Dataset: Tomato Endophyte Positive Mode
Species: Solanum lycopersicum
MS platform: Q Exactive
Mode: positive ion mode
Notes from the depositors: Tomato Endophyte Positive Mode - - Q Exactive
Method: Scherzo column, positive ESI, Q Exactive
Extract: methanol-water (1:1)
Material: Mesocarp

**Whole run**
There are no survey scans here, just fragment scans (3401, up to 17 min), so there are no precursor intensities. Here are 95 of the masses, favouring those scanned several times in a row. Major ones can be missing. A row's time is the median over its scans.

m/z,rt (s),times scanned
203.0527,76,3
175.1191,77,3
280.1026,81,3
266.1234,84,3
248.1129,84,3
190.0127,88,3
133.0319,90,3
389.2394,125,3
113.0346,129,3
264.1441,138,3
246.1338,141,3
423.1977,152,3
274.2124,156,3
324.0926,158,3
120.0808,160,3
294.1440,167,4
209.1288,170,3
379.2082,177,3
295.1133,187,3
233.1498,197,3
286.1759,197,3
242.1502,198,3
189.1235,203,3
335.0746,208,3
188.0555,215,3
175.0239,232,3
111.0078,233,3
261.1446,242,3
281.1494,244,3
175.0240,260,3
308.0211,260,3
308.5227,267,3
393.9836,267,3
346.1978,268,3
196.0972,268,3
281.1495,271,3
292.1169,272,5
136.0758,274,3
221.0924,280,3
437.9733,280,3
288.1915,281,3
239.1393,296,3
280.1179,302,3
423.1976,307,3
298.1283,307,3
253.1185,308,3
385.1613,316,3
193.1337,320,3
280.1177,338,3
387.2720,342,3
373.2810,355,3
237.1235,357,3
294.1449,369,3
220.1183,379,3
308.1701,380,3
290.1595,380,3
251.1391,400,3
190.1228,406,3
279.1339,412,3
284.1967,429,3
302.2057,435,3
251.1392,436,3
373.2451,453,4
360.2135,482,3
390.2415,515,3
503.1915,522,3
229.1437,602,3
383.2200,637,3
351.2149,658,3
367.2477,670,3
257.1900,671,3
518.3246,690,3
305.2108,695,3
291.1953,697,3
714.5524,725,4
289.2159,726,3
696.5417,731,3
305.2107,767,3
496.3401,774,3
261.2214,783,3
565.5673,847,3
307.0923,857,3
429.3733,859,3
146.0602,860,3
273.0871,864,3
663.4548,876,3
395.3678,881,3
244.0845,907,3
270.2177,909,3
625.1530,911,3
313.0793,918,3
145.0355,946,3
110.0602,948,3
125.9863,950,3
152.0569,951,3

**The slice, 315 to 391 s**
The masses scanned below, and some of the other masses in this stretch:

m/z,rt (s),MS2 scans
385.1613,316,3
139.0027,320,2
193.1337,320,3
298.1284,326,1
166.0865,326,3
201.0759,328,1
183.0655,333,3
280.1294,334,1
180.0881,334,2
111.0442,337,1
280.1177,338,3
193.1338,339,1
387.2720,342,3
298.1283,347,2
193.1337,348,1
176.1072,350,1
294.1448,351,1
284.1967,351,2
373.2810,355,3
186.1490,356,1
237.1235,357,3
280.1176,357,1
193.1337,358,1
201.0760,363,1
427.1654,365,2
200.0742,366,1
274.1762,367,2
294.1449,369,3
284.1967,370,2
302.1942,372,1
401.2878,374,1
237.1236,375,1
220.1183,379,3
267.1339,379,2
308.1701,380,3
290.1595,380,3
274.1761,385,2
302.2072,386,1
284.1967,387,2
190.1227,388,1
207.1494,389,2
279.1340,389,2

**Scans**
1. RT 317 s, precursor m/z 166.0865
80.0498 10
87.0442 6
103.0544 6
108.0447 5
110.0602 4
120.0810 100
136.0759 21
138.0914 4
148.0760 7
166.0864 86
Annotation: The ion is C9H12NO2+. Confidence 0.99.
Annotated peaks: 80.0498 C5H6N+; 87.0442 C4H7O2+; 103.0544 C8H7+; 108.0447 C6H6NO+; 120.0810 C8H10N+; 136.0759 C8H10NO+; 148.0760 C9H10NO+; 166.0864 C9H12NO2+ precursor

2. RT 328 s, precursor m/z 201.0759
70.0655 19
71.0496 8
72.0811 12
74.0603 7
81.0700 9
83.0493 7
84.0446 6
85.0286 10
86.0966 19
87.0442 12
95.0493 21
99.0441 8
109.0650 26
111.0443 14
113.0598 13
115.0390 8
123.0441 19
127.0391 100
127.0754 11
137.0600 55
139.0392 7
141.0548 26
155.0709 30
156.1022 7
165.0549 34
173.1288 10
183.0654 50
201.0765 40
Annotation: Formula C9H12O5 ([M+H]+), rings plus double bonds: 4. No structure assigned.
Annotated peaks: 71.0496 C4H7O+; 81.0700 C6H9+; 83.0493 C5H7O+; 85.0286 C4H5O2+; 87.0442 C4H7O2+; 95.0493 C6H7O+; 99.0441 C5H7O2+; 109.0650 C7H9O+; 111.0443 C6H7O2+; 113.0598 C6H9O2+; 115.0390 C5H7O3+; 123.0441 C7H7O2+; 127.0391 C6H7O3+; 127.0754 C7H11O2+; 137.0600 C8H9O2+; 139.0392 C7H7O3+; 141.0548 C7H9O3+; 155.0709 C8H11O3+; 165.0549 C9H9O3+; 183.0654 C9H11O4+; 201.0765 C9H13O5+ precursor

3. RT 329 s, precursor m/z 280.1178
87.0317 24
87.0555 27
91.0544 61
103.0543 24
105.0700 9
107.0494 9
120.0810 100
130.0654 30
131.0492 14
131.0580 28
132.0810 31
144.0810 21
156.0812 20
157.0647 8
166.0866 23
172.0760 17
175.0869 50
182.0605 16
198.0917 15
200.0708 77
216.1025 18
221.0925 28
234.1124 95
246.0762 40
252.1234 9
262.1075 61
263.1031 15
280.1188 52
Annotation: Tentative composition C14H18NO5+. Confidence 0.53.
Annotated peaks: 91.0544 C7H7+; 103.0543 C8H7+; 105.0700 C8H9+; 107.0494 C7H7O+; 120.0810 C8H10N+; 130.0654 C9H8N+; 131.0492 C9H7O+; 132.0810 C9H10N+; 144.0810 C10H10N+; 156.0812 C11H10N+; 157.0647 C11H9O+; 166.0866 C9H12NO2+; 172.0760 C11H10NO+; 182.0605 C12H8NO+; 198.0917 C13H12NO+; 200.0708 C12H10NO2+; 216.1025 C13H14NO2+; 234.1124 C13H16NO3+; 246.0762 C13H12NO4+; 252.1234 C13H18NO4+; 262.1075 C14H16NO4+; 280.1188 C14H18NO5+ precursor

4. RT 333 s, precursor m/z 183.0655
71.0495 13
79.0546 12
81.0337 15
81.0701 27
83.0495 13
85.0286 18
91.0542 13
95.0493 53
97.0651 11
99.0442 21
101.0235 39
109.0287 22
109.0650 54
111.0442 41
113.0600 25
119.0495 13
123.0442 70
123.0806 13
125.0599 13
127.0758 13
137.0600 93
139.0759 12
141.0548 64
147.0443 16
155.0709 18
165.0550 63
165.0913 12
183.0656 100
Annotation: The ion is C9H11O4+. Confidence 0.99.
Annotated peaks: 71.0495 C4H7O+; 79.0546 C6H7+; 81.0337 C5H5O+; 81.0701 C6H9+; 83.0495 C5H7O+; 85.0286 C4H5O2+; 91.0542 C7H7+; 95.0493 C6H7O+; 97.0651 C6H9O+; 99.0442 C5H7O2+; 101.0235 C4H5O3+; 109.0287 C6H5O2+; 109.0650 C7H9O+; 111.0442 C6H7O2+; 113.0600 C6H9O2+; 119.0495 C8H7O+; 123.0442 C7H7O2+; 125.0599 C7H9O2+; 127.0758 C7H11O2+; 137.0600 C8H9O2+; 139.0759 C8H11O2+; 141.0548 C7H9O3+; 147.0443 C9H7O2+; 155.0709 C8H11O3+; 165.0550 C9H9O3+; 183.0656 C9H11O4+ precursor

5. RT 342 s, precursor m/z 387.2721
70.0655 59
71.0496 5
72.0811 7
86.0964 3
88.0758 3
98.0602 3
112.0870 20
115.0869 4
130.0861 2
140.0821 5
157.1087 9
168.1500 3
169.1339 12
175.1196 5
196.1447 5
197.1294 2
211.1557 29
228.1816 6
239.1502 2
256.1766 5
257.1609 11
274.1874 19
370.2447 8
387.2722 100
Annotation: Likely formula C17H34N6O4 ([M+H]+, ion C17H35N6O4+). Confidence 0.96. Class: Polypeptides.
Chance of each structure for C17H34N6O4 [M+H]+: Arg-Val-Ile, CCC(C)C(NC(=O)C(NC(=O)C(N)CCCN=C(N)N)C(C)C)C(=O)O, p=17%; Arg-Val-Leu, CC(C)CC(NC(=O)C(NC(=O)C(N)CCCN=C(N)N)C(C)C)C(=O)O, p=9%; not listed, p=74%
Annotated peaks: 70.0655 C4H8N+; 71.0496 C4H7O+; 72.0811 C4H10N+; 86.0964 C5H12N+; 88.0758 C4H10NO+; 98.0602 C5H8NO+; 112.0870 C5H10N3+; 115.0869 C5H11N2O+; 130.0861 C6H12NO2+; 140.0821 C6H10N3O+; 157.1087 C6H13N4O+; 168.1500 C9H18N3+; 169.1339 C9H17N2O+; 175.1196 C6H15N4O2+; 196.1447 C10H18N3O+; 211.1557 C10H19N4O+; 228.1816 C10H22N5O+; 256.1766 C11H22N5O2+; 257.1609 C11H21N4O3+; 274.1874 C11H24N5O3+; 370.2447 C17H32N5O4+; 387.2722 C17H35N6O4+ precursor

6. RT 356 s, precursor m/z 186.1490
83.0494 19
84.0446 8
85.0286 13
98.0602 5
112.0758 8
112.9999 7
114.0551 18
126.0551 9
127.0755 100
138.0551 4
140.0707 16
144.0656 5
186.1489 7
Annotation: Likely formula C10H20NO2 ([M]+, ion C10H20NO2+). Confidence 0.95.
Chance of each structure for C10H20NO2 [M]+: Senecioylcholine, CC(C)=CC(=O)OCC[N+](C)(C)C, p=7%; trimethyl-[2-(2-methylbut-2-enoyloxy)ethyl]azanium, CC=C(C)C(=O)OCC[N+](C)(C)C, p=6%; not listed, p=87%
Annotated peaks: 83.0494 C5H7O+; 84.0446 C4H6NO+; 85.0286 C4H5O2+; 98.0602 C5H8NO+; 112.0758 C6H10NO+; 114.0551 C5H8NO2+; 127.0755 C7H11O2+; 186.1489 C10H20NO2+ precursor

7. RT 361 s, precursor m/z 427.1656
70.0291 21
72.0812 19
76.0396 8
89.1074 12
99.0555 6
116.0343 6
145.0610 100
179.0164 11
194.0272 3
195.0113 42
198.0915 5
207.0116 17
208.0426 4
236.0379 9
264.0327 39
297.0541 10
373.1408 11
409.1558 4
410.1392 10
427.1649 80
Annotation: Fragments with one fitting formula: 145.0610 C5H9N2O3+, 116.0343 C4H6NO3+, 99.0555 C4H7N2O+, 89.1074 C4H13N2+, 76.0396 C2H6NO2+, 72.0812 C4H10N+, 70.0291 C3H4NO+. Formula candidates: C18H27N4O6S+ 0.49.

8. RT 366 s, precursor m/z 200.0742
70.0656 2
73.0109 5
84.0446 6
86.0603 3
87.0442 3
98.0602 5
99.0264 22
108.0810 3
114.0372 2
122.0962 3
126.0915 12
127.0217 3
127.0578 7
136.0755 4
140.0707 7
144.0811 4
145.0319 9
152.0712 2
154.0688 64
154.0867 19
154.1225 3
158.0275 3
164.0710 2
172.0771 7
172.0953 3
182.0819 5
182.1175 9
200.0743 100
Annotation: The ion is C9H14NO2S+. Confidence 0.99.
Annotated peaks: 73.0109 C3H5S+; 84.0446 C4H6NO+; 86.0603 C4H8NO+; 87.0442 C4H7O2+; 98.0602 C5H8NO+; 99.0264 C5H7S+; 108.0810 C7H10N+; 126.0915 C7H12NO+; 127.0217 C6H7OS+; 127.0578 C7H11S+; 136.0755 C8H10NO+; 140.0707 C7H10NO2+; 145.0319 C6H9O2S+; 154.0688 C8H12NS+; 154.0867 C8H12NO2+; 200.0743 C9H14NO2S+ precursor

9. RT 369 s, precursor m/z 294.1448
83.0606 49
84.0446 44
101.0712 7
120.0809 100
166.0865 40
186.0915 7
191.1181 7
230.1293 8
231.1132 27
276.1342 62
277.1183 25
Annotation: Tentatively Gln-Phe, NC(=O)CCC(N)C(=O)NC(Cc1ccccc1)C(=O)O or a related isomer (C14H19N3O4, [M+H]+). Confidence 0.70. Class: Carboxylic acids and derivatives.
Annotated peaks: 83.0606 C4H7N2+; 84.0446 C4H6NO+; 101.0712 C4H9N2O+; 120.0809 C8H10N+; 166.0865 C9H12NO2+; 186.0915 C12H12NO+; 191.1181 C11H15N2O+; 230.1293 C13H16N3O+; 231.1132 C13H15N2O2+; 276.1342 C14H18N3O3+; 277.1183 C14H17N2O4+

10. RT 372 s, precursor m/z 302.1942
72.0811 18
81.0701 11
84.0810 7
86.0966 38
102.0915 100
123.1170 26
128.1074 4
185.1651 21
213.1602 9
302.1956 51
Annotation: Likely formula C15H27NO5 ([M+H]+, ion C15H28NO5+). Confidence 0.71.
Chance of each structure for C15H27NO5 [M+H]+: CC1(C)CC(OC(=O)CCC(=O)O)CC(C)(C)N1CCO, p=9%; CCON1C(C)(C)CC(OC(=O)CCC(=O)O)CC1(C)C, p=5%; not listed, p=86%
Annotated peaks: 72.0811 C4H10N+; 81.0701 C6H9+; 84.0810 C5H10N+; 86.0966 C5H12N+; 102.0915 C5H12NO+; 123.1170 C9H15+; 128.1074 C7H14NO+; 302.1956 C15H28NO5+ precursor

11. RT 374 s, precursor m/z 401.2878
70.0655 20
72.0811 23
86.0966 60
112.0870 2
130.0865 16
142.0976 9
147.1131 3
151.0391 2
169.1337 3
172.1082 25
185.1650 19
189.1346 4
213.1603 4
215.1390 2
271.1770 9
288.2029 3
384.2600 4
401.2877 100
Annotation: Likely formula C18H36N6O4 ([M+H]+, ion C18H37N6O4+). Confidence 0.97.
Annotated peaks: 70.0655 C4H8N+; 72.0811 C4H10N+; 86.0966 C5H12N+; 112.0870 C5H10N3+; 130.0865 C6H12NO2+; 142.0976 C6H12N3O+; 147.1131 C6H15N2O2+; 169.1337 C9H17N2O+; 172.1082 C7H14N3O2+; 185.1650 C10H21N2O+; 189.1346 C7H17N4O2+; 213.1603 C11H21N2O2+; 271.1770 C12H23N4O3+; 288.2029 C12H26N5O3+; 384.2600 C18H34N5O4+; 401.2877 C18H37N6O4+ precursor

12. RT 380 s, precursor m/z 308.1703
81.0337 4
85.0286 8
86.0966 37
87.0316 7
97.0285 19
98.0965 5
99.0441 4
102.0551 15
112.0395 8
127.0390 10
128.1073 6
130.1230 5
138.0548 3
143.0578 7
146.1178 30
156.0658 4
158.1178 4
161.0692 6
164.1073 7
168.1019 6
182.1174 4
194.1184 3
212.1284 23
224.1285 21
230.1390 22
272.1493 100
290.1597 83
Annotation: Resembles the [M+H]+ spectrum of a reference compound (CC(C)CC(NC(C=O)C(O)C(O)C(O)CO)C(=O)O, m/z 294.1547); the precursor differs by +CH2. (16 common, 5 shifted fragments) Ion C13H26NO7+, neutral C13H25NO7. Treat the relationship as a lead only.
Annotated peaks: 85.0286 C4H5O2+; 86.0966 C5H12N+; 97.0285 C5H5O2+; 99.0441 C5H7O2+; 127.0390 C6H7O3+; 128.1073 C7H14NO+; 146.1178 C7H16NO2+; 156.0658 C7H10NO3+; 158.1178 C8H16NO2+; 164.1073 C10H14NO+; 182.1174 C10H16NO2+; 194.1184 C11H16NO2+; 212.1284 C11H18NO3+; 224.1285 C12H18NO3+; 230.1390 C11H20NO4+; 272.1493 C13H22NO5+; 290.1597 C13H24NO6+

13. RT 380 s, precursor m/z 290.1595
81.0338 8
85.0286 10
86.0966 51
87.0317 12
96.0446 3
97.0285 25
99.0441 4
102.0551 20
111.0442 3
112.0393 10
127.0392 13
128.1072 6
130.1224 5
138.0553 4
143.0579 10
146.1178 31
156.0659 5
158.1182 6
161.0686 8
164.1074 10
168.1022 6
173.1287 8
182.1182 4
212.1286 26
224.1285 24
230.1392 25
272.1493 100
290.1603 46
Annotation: Elutes with scan 12, and the two masses fit one molecule, C13H25NO7, as [M+H]+ there and [M+H-H2O]+ here. So this ion is probably C13H24NO6+.
Annotated peaks: 81.0338 C5H5O+; 85.0286 C4H5O2+; 86.0966 C5H12N+; 97.0285 C5H5O2+; 102.0551 C4H8NO2+; 112.0393 C5H6NO2+; 127.0392 C6H7O3+; 128.1072 C7H14NO+; 130.1224 C7H16NO+; 138.0553 C7H8NO2+; 146.1178 C7H16NO2+; 156.0659 C7H10NO3+; 158.1182 C8H16NO2+; 164.1074 C10H14NO+; 168.1022 C9H14NO2+; 212.1286 C11H18NO3+; 224.1285 C12H18NO3+; 230.1392 C11H20NO4+; 272.1493 C13H22NO5+; 290.1603 C13H24NO6+ precursor

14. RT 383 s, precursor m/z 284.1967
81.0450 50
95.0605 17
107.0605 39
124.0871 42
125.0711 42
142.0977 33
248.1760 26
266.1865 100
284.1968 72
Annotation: Likely formula C14H25N3O3 ([M+H]+, ion C14H26N3O3+). Confidence 1.00.
Chance of each structure for C14H25N3O3 [M+H]+: CCCCCC(O)CC(=O)NC(CO)Cc1cnc[nH]1 (in silico), p=7%; CCC(O)CCCCC(=O)NC(CO)Cc1cnc[nH]1 (in silico), p=3%; O=C(CCCCCCCO)NC(CO)Cc1cnc[nH]1 (in silico), p=3%; not listed, p=87%
Annotated peaks: 81.0450 C4H5N2+; 95.0605 C5H7N2+; 107.0605 C6H7N2+; 124.0871 C6H10N3+; 125.0711 C6H9N2O+; 142.0977 C6H12N3O+; 248.1760 C14H22N3O+; 266.1865 C14H24N3O2+; 284.1968 C14H26N3O3+ precursor

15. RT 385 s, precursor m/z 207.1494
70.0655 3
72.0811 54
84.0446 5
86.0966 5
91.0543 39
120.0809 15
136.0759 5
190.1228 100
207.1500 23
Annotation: Likely formula C12H18N2O ([M+H]+, ion C12H19N2O+). Confidence 0.99.
Chance of each structure for C12H18N2O [M+H]+: N-(4-aminobutyl)-2-phenylacetamide, NCCCCNC(=O)Cc1ccccc1 (in silico), p=22%; not listed, p=78%
Annotated peaks: 72.0811 C4H10N+; 84.0446 C4H6NO+; 86.0966 C5H12N+; 91.0543 C7H7+; 120.0809 C8H10N+; 136.0759 C8H10NO+; 190.1228 C12H16NO+; 207.1500 C12H19N2O+ precursor

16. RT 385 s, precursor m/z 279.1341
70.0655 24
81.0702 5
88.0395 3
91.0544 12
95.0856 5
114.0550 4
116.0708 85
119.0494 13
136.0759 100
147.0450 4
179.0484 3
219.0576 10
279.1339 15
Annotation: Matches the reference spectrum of tyrosyl-proline. Formula C14H18N2O4, ion [M+H]+, structure NC(Cc1ccc(O)cc1)C(=O)N1CCCC1C(=O)O.
Annotated peaks: 70.0655 C4H8N+ pyrrolinium (proline/pyrrolidine immonium); 91.0544 C7H7+ benzyl/tropylium; 114.0550 C5H8NO2+ from *N1CCCC1C(=O)O; 116.0708 C5H10NO2+ from *N1CCCC1C(=O)O; 119.0494 C8H7O+; 136.0759 C8H10NO+ tyrosine immonium; 147.0450 C9H7O2+; 279.1339 C14H19N2O4+ precursor

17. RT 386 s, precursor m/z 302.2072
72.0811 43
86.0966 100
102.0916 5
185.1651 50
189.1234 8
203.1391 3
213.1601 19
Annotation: Tentatively Ile-Val-Ala, CCC(C)C(N)C(=O)NC(C(=O)NC(C)C(=O)O)C(C)C or a related isomer (C14H27N3O4, [M+H]+). Confidence 0.51.
Chance of each structure for C14H27N3O4 [M+H]+: Ile-Val-Ala, CCC(C)C(N)C(=O)NC(C(=O)NC(C)C(=O)O)C(C)C, p=12%; Val-Ile-Ala, CCC(C)C(NC(=O)C(N)C(C)C)C(=O)NC(C)C(=O)O, p=4%; Leu-Val-Ala, CC(C)CC(N)C(=O)NC(C(=O)NC(C)C(=O)O)C(C)C, p=3%; not listed, p=81%
Annotated peaks: 72.0811 C4H10N+; 86.0966 C5H12N+; 102.0916 C5H12NO+; 185.1651 C10H21N2O+; 189.1234 C8H17N2O3+; 213.1601 C11H21N2O2+

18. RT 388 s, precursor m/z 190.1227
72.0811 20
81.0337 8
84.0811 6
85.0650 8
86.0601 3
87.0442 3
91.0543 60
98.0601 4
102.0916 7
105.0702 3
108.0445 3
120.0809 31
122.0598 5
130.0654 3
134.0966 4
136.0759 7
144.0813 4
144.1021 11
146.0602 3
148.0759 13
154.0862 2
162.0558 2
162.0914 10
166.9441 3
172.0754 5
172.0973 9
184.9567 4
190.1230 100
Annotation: Elutes with scan 15, and together they fit one molecule, C12H18N2O, as [M+H]+ there and [M+H-NH3]+ here. That would make the ion C12H16NO+.
Annotated peaks: 72.0811 C4H10N+; 81.0337 C5H5O+; 84.0811 C5H10N+; 85.0650 C5H9O+; 86.0601 C4H8NO+; 91.0543 C7H7+; 98.0601 C5H8NO+; 102.0916 C5H12NO+; 105.0702 C8H9+; 108.0445 C6H6NO+; 120.0809 C8H10N+; 122.0598 C7H8NO+; 130.0654 C9H8N+; 134.0966 C9H12N+; 136.0759 C8H10NO+; 144.0813 C10H10N+; 146.0602 C9H8NO+; 148.0759 C9H10NO+; 162.0914 C10H12NO+; 190.1230 C12H16NO+ precursor

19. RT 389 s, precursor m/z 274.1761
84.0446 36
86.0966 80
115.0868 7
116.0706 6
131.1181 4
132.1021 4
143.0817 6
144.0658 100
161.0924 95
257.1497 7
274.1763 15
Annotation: Likely formula C12H23N3O4 ([M+H]+, ion C12H24N3O4+). Confidence 1.00.
Chance of each structure for C12H23N3O4 [M+H]+: COC(=O)C(CCC(N)=O)NC(=O)C(N)CC(C)C (in silico), p=13%; CCC(C)C(N)C(=O)NC(CCC(N)=O)C(=O)OC (in silico), p=5%; not listed, p=82%
Annotated peaks: 84.0446 C4H6NO+; 86.0966 C5H12N+; 115.0868 C5H11N2O+; 116.0706 C5H10NO2+; 131.1181 C6H15N2O+; 132.1021 C6H14NO2+; 143.0817 C6H11N2O2+; 144.0658 C6H10NO3+; 161.0924 C6H13N2O3+; 257.1497 C12H21N2O4+; 274.1763 C12H24N3O4+ precursor

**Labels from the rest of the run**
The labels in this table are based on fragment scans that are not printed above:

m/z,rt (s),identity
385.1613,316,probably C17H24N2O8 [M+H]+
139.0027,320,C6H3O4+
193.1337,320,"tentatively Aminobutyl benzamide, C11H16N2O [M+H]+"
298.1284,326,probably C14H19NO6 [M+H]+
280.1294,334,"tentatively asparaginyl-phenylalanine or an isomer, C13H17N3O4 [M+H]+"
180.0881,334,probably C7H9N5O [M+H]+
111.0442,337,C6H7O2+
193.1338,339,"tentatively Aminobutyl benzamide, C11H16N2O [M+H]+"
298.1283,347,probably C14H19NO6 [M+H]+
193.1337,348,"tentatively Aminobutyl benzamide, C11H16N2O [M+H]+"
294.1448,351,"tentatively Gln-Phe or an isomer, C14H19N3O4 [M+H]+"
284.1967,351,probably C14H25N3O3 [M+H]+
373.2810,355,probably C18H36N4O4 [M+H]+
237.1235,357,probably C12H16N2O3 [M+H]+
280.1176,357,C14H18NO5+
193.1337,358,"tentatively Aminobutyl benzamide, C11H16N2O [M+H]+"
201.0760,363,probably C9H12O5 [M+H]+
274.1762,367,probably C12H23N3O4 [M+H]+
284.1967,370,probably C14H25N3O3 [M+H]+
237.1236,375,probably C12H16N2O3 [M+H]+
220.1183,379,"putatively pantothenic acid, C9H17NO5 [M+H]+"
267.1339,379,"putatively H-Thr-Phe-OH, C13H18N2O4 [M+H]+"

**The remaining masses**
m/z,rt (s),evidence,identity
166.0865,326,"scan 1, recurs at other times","C9H12NO2+ (perhaps background, or a peak's tail)"
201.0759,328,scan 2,probably C9H12O5 [M+H]+
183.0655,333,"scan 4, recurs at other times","C9H11O4+ (perhaps background, or a peak's tail)"
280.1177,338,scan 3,tentatively C14H18NO5+
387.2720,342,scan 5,probably C17H34N6O4 [M+H]+
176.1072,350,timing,probably [M+H-NH3]+ of the molecule that gives 193.1337 (tentatively Aminobutyl benzamide)
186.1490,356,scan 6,probably C10H20NO2 [M]+
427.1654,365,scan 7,no label
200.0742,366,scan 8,C9H14NO2S+
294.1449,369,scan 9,"tentatively Gln-Phe or an isomer, C14H19N3O4 [M+H]+"
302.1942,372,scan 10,probably C15H27NO5 [M+H]+
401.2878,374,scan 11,probably C18H36N6O4 [M+H]+
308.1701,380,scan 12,probably C13H25NO7 [M+H]+
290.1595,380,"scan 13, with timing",probably [M+H-H2O]+ of the molecule that gives 308.1701 (C13H25NO7)
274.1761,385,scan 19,probably C12H23N3O4 [M+H]+
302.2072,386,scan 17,"tentatively Ile-Val-Ala or an isomer, C14H27N3O4 [M+H]+"
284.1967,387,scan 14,probably C14H25N3O3 [M+H]+
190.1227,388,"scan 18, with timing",probably [M+H-NH3]+ of the molecule that gives 207.1494 (C12H18N2O)
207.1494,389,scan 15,probably C12H18N2O [M+H]+
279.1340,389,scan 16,"putatively tyrosyl-proline, C14H18N2O4 [M+H]+"

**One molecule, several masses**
- At 348 s, 2 masses probably come from one molecule, tentatively Aminobutyl benzamide (C11H16N2O): 193.1337 [M+H]+ and 176.1072 [M+H-NH3]+.
- At 380 s, 2 masses probably come from one molecule, C13H25NO7: 308.1701 [M+H]+ and 290.1595 [M+H-H2O]+.
- At 389 s, 2 masses probably come from one molecule, C12H18N2O: 207.1494 [M+H]+ and 190.1227 [M+H-NH3]+.